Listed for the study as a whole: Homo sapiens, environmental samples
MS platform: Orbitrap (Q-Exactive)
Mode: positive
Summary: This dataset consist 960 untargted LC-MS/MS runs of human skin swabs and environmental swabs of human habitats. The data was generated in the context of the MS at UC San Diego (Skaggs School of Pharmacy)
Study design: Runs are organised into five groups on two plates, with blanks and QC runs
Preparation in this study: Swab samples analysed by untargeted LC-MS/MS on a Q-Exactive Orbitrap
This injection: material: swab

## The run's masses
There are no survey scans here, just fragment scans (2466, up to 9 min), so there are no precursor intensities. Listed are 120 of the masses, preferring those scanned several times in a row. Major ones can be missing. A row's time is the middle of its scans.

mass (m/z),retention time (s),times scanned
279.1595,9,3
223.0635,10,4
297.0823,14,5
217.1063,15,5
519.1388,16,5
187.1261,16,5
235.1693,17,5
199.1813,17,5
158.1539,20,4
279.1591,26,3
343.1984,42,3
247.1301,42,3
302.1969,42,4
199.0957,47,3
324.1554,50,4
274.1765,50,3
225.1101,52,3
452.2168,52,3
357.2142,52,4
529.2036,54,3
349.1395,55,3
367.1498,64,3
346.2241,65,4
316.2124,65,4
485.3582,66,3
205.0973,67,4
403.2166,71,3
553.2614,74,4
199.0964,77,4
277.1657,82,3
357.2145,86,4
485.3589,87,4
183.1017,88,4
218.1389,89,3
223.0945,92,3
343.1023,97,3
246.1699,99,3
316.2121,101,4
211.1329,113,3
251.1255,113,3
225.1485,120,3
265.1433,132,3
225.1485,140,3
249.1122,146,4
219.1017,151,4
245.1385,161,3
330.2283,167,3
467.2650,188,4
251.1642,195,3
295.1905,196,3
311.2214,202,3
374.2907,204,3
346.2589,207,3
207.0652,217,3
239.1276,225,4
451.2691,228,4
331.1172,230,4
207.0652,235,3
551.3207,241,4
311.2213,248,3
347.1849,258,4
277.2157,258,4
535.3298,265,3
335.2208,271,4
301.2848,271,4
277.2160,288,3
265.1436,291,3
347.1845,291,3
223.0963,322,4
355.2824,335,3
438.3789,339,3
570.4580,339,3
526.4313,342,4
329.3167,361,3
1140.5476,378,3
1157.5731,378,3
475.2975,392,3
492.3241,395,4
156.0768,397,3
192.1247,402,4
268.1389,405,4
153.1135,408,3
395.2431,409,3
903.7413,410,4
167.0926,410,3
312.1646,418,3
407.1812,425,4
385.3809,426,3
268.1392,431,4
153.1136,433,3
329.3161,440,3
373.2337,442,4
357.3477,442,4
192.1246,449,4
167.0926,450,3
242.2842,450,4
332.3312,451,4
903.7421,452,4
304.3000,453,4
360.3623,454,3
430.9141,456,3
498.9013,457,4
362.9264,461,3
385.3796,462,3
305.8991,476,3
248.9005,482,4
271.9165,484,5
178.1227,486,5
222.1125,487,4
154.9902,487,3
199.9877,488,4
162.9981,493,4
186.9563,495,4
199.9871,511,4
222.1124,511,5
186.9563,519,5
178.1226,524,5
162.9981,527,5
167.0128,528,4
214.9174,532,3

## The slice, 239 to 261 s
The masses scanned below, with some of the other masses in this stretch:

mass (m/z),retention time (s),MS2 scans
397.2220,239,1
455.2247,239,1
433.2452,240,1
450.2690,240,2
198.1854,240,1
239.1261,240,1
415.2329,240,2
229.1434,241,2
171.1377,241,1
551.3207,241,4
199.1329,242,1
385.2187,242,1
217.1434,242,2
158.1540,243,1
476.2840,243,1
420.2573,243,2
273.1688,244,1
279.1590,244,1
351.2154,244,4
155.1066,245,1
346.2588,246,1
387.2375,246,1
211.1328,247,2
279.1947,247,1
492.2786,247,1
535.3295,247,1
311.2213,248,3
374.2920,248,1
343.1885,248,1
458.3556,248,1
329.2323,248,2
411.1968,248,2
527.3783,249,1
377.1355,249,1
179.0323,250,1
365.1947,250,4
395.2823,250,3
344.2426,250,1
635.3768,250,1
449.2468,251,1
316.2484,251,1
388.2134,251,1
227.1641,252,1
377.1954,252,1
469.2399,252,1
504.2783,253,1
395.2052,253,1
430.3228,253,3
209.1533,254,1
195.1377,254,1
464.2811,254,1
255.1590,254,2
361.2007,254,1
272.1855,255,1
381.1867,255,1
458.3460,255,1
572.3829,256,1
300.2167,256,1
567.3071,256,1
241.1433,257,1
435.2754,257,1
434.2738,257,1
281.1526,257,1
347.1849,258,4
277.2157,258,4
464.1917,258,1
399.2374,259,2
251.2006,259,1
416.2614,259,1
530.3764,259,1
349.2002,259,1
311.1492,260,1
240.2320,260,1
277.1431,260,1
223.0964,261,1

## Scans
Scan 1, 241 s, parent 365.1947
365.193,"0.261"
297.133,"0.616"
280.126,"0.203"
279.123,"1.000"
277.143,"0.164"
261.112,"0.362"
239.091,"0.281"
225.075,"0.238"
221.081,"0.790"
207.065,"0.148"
Likely formula C20H28O6 ([M+H]+, ion C20H29O6+).
Peak assignments:
207.065 C11H11O4+
221.081 C12H13O4+
225.075 C11H13O5+
239.091 C12H15O5+
261.112 C15H17O4+
277.143 C16H21O4+ loss of C4H8O2
279.123 C15H19O5+ loss of C5H10O
297.133 C15H21O6+ loss of C5H8
365.193 C20H29O6+ (precursor)

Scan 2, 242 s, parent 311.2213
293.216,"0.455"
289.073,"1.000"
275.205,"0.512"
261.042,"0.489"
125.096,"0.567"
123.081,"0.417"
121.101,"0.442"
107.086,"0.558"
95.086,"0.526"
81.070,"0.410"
The ion is C18H31O4+.
Possible structures for C18H30O4 [M+H]+ (probability):
Sterebin A, CC(=O)C=CC1C(C)(O)C(O)C(O)C2C(C)(C)CCCC21C (0.08)
not listed (0.92)
Peak assignments:
81.070 C6H9+
95.086 C7H11+
107.086 C8H11+

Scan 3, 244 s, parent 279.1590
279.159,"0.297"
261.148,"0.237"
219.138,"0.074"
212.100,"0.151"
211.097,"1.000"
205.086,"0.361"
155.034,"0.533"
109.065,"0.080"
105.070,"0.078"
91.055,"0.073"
The ion is C16H23O4+.
Peak assignments:
91.055 C7H7+
105.070 C8H9+
109.065 C7H9O+
155.034 C7H7O4+
205.086 C12H13O3+ loss of C4H10O
211.097 C11H15O4+ loss of C5H8
219.138 C14H19O2+ loss of C2H4O2
261.148 C16H21O3+ loss of H2O
279.159 C16H23O4+ (precursor)

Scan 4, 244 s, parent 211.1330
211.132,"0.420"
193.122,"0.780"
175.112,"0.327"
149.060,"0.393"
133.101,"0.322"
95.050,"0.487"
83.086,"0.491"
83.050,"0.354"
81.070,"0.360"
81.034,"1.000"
The ion is C12H19O3+.
Peak assignments:
81.034 C5H5O+
81.070 C6H9+
83.050 C5H7O+
83.086 C6H11+
95.050 C6H7O+
149.060 C9H9O2+
175.112 C12H15O+ loss of 2 H2O
193.122 C12H17O2+ loss of H2O
211.132 C12H19O3+ (precursor)

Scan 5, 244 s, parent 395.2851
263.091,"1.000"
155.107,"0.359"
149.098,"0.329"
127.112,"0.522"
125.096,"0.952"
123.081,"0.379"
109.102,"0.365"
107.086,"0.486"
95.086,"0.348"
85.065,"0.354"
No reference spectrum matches. Formula: undetermined. Small ions: 155.107 C9H15O2+, 127.112 C8H15O+, 109.102 C8H13+, 107.086 C8H11+, 95.086 C7H11+, 85.065 C5H9O+.

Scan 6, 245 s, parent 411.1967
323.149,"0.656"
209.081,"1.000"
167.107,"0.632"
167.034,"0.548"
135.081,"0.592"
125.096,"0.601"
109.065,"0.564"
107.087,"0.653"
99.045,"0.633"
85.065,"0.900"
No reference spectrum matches. Formula: undetermined. Small ions: 109.065 C7H9O+, 99.045 C5H7O2+, 85.065 C5H9O+.

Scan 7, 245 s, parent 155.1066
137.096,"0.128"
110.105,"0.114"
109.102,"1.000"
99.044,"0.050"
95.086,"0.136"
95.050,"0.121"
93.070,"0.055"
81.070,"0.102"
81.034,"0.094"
The ion is C9H15O2+.
Peak assignments:
81.034 C5H5O+ loss of C4H10O
81.070 C6H9+ loss of C3H6O2
93.070 C7H9+ loss of C2H6O2
95.050 C6H7O+ loss of C3H8O
95.086 C7H11+ loss of C2H4O2
99.044 C5H7O2+ loss of C4H8
109.102 C8H13+ loss of CH2O2
137.096 C9H13O+ loss of H2O

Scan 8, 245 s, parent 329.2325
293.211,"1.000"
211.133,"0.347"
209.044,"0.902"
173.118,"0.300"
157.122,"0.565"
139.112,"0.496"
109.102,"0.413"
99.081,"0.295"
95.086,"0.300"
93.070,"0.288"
Likely formula C18H32O5 ([M+H]+, ion C18H33O5+).
Peak assignments:
93.070 C7H9+
95.086 C7H11+
99.081 C6H11O+
109.102 C8H13+
139.112 C9H15O+
157.122 C9H17O2+
173.118 C9H17O3+
211.133 C12H19O3+
293.211 C18H29O3+ loss of 2 H2O

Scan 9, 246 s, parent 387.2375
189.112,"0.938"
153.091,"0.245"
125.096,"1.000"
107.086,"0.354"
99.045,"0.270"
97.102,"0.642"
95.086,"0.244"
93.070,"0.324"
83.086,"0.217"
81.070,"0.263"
Best ion formula, uncertain: C20H35O7+.
Peak assignments:
81.070 C6H9+
83.086 C6H11+
93.070 C7H9+
95.086 C7H11+
97.102 C7H13+
99.045 C5H7O2+
107.086 C8H11+
153.091 C9H13O2+
189.112 C9H17O4+

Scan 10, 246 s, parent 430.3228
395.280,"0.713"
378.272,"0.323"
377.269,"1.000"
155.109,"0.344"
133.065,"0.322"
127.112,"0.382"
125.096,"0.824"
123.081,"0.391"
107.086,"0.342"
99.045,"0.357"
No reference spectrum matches. Formula: undetermined. Small ions: 127.112 C8H15O+, 107.086 C8H11+, 99.045 C5H7O2+.

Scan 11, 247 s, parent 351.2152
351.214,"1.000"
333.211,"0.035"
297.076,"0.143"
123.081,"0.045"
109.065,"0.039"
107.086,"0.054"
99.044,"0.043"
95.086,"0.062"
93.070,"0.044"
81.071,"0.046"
Likely formula C18H32O5 ([M+Na]+, ion C18H32NaO5+). This ion alone may not settle the call.
Peak assignments:
81.071 C6H9+
93.070 C7H9+
95.086 C7H11+
99.044 C5H7O2+
107.086 C8H11+
109.065 C7H9O+
351.214 C18H32NaO5+ (precursor)

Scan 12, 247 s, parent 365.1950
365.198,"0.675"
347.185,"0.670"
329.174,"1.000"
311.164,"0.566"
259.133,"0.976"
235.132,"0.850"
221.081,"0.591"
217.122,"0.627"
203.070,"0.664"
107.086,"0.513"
Likely formula C20H28O6 ([M+H]+, ion C20H29O6+).
Peak assignments:
107.086 C8H11+
203.070 C12H11O3+
217.122 C14H17O2+
221.081 C12H13O4+
235.132 C14H19O3+
259.133 C16H19O3+
311.164 C20H23O3+ loss of 3 H2O
329.174 C20H25O4+ loss of 2 H2O
347.185 C20H27O5+ loss of H2O
365.198 C20H29O6+ (precursor)

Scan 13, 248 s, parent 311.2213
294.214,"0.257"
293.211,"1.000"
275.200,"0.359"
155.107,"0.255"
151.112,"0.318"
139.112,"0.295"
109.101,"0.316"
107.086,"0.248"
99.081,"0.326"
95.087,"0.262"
Comes out with scan 8, and together they fit one molecule, C18H32O5, as [M+H]+ there and [M+H-H2O]+ here. The ion is then C18H31O4+.
Peak assignments:
99.081 C6H11O+
107.086 C8H11+
109.101 C8H13+
139.112 C9H15O+
151.112 C10H15O+
155.107 C9H15O2+
275.200 C18H27O2+ loss of 2 H2O
293.211 C18H29O3+ loss of H2O

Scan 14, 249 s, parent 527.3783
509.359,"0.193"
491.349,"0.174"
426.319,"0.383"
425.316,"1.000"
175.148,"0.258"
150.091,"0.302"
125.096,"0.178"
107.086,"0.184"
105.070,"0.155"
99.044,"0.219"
Best ion formula, uncertain: C26H55O10+. This ion alone may not settle the call.

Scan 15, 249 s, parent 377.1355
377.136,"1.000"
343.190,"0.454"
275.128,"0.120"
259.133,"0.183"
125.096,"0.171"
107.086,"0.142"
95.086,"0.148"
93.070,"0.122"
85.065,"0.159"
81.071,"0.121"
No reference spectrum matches. Formula: undetermined. Small ions: 107.086 C8H11+, 95.086 C7H11+, 93.070 C7H9+, 85.065 C5H9O+, 81.071 C6H9+.

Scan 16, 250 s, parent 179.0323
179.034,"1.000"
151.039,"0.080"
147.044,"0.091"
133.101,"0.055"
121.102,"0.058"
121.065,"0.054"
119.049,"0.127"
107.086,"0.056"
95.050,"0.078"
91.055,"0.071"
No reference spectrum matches. Formula: undetermined. Small ions: 95.050 C6H7O+.

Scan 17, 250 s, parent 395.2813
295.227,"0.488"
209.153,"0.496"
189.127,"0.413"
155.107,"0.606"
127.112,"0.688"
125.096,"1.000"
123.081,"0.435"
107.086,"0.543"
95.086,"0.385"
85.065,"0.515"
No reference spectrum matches. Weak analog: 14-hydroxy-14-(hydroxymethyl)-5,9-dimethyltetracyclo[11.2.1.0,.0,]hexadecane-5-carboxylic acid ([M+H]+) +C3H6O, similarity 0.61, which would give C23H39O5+. Formula: undetermined. Small ions: 127.112 C8H15O+, 107.086 C8H11+, 95.086 C7H11+, 85.065 C5H9O+.

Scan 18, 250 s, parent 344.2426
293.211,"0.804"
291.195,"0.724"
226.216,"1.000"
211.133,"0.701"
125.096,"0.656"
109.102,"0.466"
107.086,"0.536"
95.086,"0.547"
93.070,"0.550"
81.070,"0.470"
Best ion formula, uncertain: C18H34NO5+. A better scan would help confirm this.
Peak assignments:
81.070 C6H9+
93.070 C7H9+
95.086 C7H11+
107.086 C8H11+
109.102 C8H13+
211.133 C12H19O3+
226.216 C14H28NO+
291.195 C18H27O3+ loss of 2 H2O + NH3

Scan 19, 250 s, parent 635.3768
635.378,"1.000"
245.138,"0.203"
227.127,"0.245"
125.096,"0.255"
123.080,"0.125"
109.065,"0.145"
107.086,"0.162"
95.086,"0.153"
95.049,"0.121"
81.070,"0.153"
Best ion formula, uncertain: C35H55O10+. A better scan would help confirm this.
Peak assignments:
81.070 C6H9+
95.049 C6H7O+
95.086 C7H11+
107.086 C8H11+
109.065 C7H9O+
227.127 C12H19O4+
245.138 C12H21O5+
635.378 C35H55O10+ (precursor)

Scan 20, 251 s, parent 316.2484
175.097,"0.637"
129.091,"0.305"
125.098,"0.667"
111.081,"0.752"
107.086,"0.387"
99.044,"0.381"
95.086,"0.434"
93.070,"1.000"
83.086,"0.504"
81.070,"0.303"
Best ion formula, uncertain: C17H34NO4+.
Peak assignments:
81.070 C6H9+
83.086 C6H11+
93.070 C7H9+
95.086 C7H11+
99.044 C5H7O2+
107.086 C8H11+
111.081 C7H11O+
129.091 C7H13O2+
175.097 C8H15O4+

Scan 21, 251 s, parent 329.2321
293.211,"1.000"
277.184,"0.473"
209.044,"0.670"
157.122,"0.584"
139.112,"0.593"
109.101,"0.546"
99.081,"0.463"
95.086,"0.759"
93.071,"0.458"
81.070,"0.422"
The ion is C18H33O5+.
Peak assignments:
81.070 C6H9+
95.086 C7H11+
99.081 C6H11O+
109.101 C8H13+
139.112 C9H15O+
157.122 C9H17O2+
293.211 C18H29O3+ loss of 2 H2O

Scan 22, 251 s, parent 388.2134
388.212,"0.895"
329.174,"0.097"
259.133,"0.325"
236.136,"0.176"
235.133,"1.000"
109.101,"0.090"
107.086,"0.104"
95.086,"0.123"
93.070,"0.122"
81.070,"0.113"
Best ion formula, uncertain: C22H30NO5+. This ion alone may not settle the call.
Peak assignments:
81.070 C6H9+
93.070 C7H9+
95.086 C7H11+
107.086 C8H11+
109.101 C8H13+
235.133 C14H19O3+
259.133 C16H19O3+
329.174 C20H25O4+ loss of C2H5NO
388.212 C22H30NO5+ (precursor)

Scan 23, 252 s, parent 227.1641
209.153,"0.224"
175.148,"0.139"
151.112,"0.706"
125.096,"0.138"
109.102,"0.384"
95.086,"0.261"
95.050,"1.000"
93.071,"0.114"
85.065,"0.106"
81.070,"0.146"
The ion is C13H23O3+.
Peak assignments:
81.070 C6H9+
85.065 C5H9O+
95.050 C6H7O+
95.086 C7H11+
109.102 C8H13+
151.112 C10H15O+ loss of C3H8O2
209.153 C13H21O2+ loss of H2O

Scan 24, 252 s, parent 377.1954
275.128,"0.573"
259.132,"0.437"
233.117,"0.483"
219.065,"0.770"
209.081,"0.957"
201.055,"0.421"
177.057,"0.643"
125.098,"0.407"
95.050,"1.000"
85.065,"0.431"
Likely formula C21H28O6 ([M+H]+, ion C21H29O6+).
Peak assignments:
85.065 C5H9O+
95.050 C6H7O+
201.055 C12H9O3+
209.081 C11H13O4+
219.065 C12H11O4+
233.117 C14H17O3+
259.132 C16H19O3+
275.128 C16H19O4+

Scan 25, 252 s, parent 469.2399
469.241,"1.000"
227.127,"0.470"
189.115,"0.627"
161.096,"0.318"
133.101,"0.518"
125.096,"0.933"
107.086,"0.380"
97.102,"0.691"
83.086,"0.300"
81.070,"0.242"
Likely formula C22H38O9 ([M+Na]+, ion C22H38NaO9+). A better scan would help confirm this.
Peak assignments:
81.070 C6H9+
83.086 C6H11+
97.102 C7H13+
107.086 C8H11+
161.096 C11H13O+
227.127 C12H19O4+
469.241 C22H38NaO9+ (precursor)

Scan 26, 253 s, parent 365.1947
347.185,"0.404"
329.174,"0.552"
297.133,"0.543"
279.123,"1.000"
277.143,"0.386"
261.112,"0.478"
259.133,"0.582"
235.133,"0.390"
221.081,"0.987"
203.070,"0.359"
Likely formula C20H28O6 ([M+H]+, ion C20H29O6+).
Peak assignments:
203.070 C12H11O3+
221.081 C12H13O4+
235.133 C14H19O3+
259.133 C16H19O3+
261.112 C15H17O4+
277.143 C16H21O4+ loss of C4H8O2
279.123 C15H19O5+ loss of C5H10O
297.133 C15H21O6+ loss of C5H8
329.174 C20H25O4+ loss of 2 H2O
347.185 C20H27O5+ loss of H2O

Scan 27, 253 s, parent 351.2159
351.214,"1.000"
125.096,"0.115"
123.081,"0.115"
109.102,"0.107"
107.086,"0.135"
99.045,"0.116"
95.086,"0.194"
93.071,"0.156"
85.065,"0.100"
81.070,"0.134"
Best ion formula, uncertain: C18H32NaO5+.
Peak assignments:
81.070 C6H9+
85.065 C5H9O+
95.086 C7H11+
99.045 C5H7O2+
107.086 C8H11+
109.102 C8H13+
351.214 C18H32NaO5+ (precursor)

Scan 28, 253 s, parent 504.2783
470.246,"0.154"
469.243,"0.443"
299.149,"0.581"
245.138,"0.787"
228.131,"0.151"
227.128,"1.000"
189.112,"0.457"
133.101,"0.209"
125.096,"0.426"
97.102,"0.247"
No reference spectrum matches. Formula: undetermined. Precursor loses H2O + NH3 to 469.243. Small ions: 97.102 C7H13+.

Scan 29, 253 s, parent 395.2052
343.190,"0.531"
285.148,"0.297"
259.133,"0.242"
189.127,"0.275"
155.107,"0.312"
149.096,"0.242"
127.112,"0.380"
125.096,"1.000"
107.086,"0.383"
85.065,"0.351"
Best ion formula, uncertain: C19H32NaO7+. This ion alone may not settle the call.
Peak assignments:
85.065 C5H9O+
107.086 C8H11+
127.112 C8H15O+
149.096 C10H13O+
155.107 C9H15O2+
189.127 C13H17O+
259.133 C16H19O3+
285.148 C18H21O3+

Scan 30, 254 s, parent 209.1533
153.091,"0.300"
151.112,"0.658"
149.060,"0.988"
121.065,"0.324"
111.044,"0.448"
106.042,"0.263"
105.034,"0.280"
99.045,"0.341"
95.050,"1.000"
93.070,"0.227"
Likely formula C13H20O2 ([M+H]+, ion C13H21O2+).
Peak assignments:
93.070 C7H9+
95.050 C6H7O+
99.045 C5H7O2+
105.034 C7H5O+
106.042 C7H6O+•
111.044 C6H7O2+ loss of C7H14
121.065 C8H9O+ loss of C5H12O
151.112 C10H15O+ loss of C3H6O
153.091 C9H13O2+ loss of C4H8

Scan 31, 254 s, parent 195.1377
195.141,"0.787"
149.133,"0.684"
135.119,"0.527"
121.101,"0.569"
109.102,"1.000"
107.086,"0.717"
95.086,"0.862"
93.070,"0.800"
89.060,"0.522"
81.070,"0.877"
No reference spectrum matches. Formula: undetermined. Precursor loses CH2O2 to 149.133. Small ions: 149.133 C11H17+, 109.102 C8H13+, 107.086 C8H11+, 95.086 C7H11+, 93.070 C7H9+, 89.060 C4H9O2+, 81.070 C6H9+. Often a marker: 89.060 (polyethylene glycol unit); isomers are possible.

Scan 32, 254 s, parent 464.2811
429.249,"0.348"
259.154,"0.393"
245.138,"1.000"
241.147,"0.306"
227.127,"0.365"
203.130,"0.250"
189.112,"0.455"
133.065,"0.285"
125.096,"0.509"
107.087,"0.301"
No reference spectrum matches. Formula: undetermined.

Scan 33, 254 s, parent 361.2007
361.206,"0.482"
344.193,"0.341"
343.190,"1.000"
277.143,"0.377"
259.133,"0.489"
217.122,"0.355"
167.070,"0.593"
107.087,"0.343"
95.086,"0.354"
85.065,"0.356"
The ion is C21H29O5+.
Peak assignments:
85.065 C5H9O+
95.086 C7H11+
167.070 C9H11O3+
217.122 C14H17O2+
259.133 C16H19O3+
277.143 C16H21O4+ loss of C5H8O
343.190 C21H27O4+ loss of H2O

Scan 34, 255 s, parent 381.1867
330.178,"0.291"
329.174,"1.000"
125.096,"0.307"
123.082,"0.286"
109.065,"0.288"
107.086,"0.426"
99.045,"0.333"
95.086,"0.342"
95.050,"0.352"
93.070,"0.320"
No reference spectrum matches. Formula: undetermined. Small ions: 109.065 C7H9O+, 107.086 C8H11+, 99.045 C5H7O2+, 95.086 C7H11+, 95.050 C6H7O+, 93.070 C7H9+.

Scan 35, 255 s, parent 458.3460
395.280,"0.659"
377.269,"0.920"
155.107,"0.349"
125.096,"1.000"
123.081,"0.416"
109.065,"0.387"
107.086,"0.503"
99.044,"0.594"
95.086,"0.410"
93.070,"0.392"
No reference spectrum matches. Candidate ion formulas, none certain: C25H48NO6+, score 0.34. Small ions: 109.065 C7H9O+, 107.086 C8H11+, 99.044 C5H7O2+, 95.086 C7H11+, 93.070 C7H9+.

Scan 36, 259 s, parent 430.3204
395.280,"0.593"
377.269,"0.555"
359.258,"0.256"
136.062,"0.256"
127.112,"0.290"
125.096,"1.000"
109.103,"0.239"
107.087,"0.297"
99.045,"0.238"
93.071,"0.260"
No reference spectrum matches. Formula: undetermined. Small ions: 136.062 C5H6N5+, 127.112 C8H15O+, 99.045 C5H7O2+. Often a marker: 136.062 (protonated adenine); isomers are possible.

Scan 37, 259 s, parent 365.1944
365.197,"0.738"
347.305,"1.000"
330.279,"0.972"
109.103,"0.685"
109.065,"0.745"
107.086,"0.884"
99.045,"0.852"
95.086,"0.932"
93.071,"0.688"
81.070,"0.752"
Best ion formula, uncertain: C20H29O6+. A better scan would help confirm this.
Peak assignments:
81.070 C6H9+
95.086 C7H11+
99.045 C5H7O2+
107.086 C8H11+
109.065 C7H9O+
365.197 C20H29O6+ (precursor)

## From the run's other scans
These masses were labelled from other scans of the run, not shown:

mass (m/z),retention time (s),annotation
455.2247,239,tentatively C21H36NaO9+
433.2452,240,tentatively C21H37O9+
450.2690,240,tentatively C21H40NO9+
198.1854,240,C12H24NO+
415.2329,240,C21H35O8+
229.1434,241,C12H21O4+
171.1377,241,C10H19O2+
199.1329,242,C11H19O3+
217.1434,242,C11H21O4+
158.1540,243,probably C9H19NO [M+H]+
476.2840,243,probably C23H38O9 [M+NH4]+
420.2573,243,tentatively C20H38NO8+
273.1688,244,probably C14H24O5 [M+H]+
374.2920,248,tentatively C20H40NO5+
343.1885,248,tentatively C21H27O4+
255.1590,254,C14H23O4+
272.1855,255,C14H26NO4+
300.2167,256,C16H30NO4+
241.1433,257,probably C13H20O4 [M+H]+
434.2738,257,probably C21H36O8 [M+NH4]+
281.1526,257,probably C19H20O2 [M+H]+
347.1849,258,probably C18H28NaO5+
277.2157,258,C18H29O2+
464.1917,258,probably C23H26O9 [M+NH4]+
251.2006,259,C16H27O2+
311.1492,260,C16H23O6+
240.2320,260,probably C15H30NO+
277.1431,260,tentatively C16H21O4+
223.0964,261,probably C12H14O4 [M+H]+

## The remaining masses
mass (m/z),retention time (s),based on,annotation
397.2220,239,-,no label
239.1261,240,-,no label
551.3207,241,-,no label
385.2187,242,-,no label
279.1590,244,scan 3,C16H23O4+
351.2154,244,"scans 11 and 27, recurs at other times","probably C18H32O5 [M+Na]+ (perhaps background, or a peak's tail)"
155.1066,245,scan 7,C9H15O2+
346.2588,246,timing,probably [M+NH4]+ of the molecule that gives 329.2323 (C18H32O5)
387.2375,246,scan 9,tentatively C20H35O7+
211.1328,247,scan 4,C12H19O3+
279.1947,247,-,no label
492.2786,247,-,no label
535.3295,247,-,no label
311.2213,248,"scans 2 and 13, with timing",probably [M+H-H2O]+ of the molecule that gives 329.2323 (C18H32O5)
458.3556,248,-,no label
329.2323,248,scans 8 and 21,probably C18H32O5 [M+H]+
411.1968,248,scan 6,no label
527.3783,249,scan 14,tentatively C26H55O10+
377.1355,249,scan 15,no label
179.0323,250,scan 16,no label
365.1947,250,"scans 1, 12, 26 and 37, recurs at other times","probably C20H28O6 [M+H]+ (perhaps background, or a peak's tail)"
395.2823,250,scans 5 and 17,no label
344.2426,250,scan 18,tentatively C18H34NO5+
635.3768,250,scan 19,tentatively C35H55O10+
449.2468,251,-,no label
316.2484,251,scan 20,tentatively C17H34NO4+
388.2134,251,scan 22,tentatively C22H30NO5+
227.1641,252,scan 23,C13H23O3+
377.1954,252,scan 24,probably C21H28O6 [M+H]+
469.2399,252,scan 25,probably C22H38O9 [M+Na]+
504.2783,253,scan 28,no label
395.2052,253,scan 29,tentatively C19H32NaO7+
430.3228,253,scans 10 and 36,no label
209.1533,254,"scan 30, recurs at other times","probably C13H20O2 [M+H]+ (perhaps background, or a peak's tail)"
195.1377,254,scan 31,no label
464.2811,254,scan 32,no label
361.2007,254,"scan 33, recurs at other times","C21H29O5+ (perhaps background, or a peak's tail)"
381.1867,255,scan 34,no label
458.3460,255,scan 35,no label
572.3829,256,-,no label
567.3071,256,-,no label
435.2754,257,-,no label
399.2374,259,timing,probably [M+H-H2O]+ of the molecule that gives 434.2738 (C21H36O8)
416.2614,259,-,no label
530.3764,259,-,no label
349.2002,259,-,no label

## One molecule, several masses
- At 248 s, 3 masses probably come from one molecule, C18H32O5: 329.2323 [M+H]+, 346.2588 [M+NH4]+ and 311.2213 [M+H-H2O]+.
- At 257 s, 2 masses probably come from one molecule, C21H36O8: 434.2738 [M+NH4]+ and 399.2374 [M+H-H2O]+.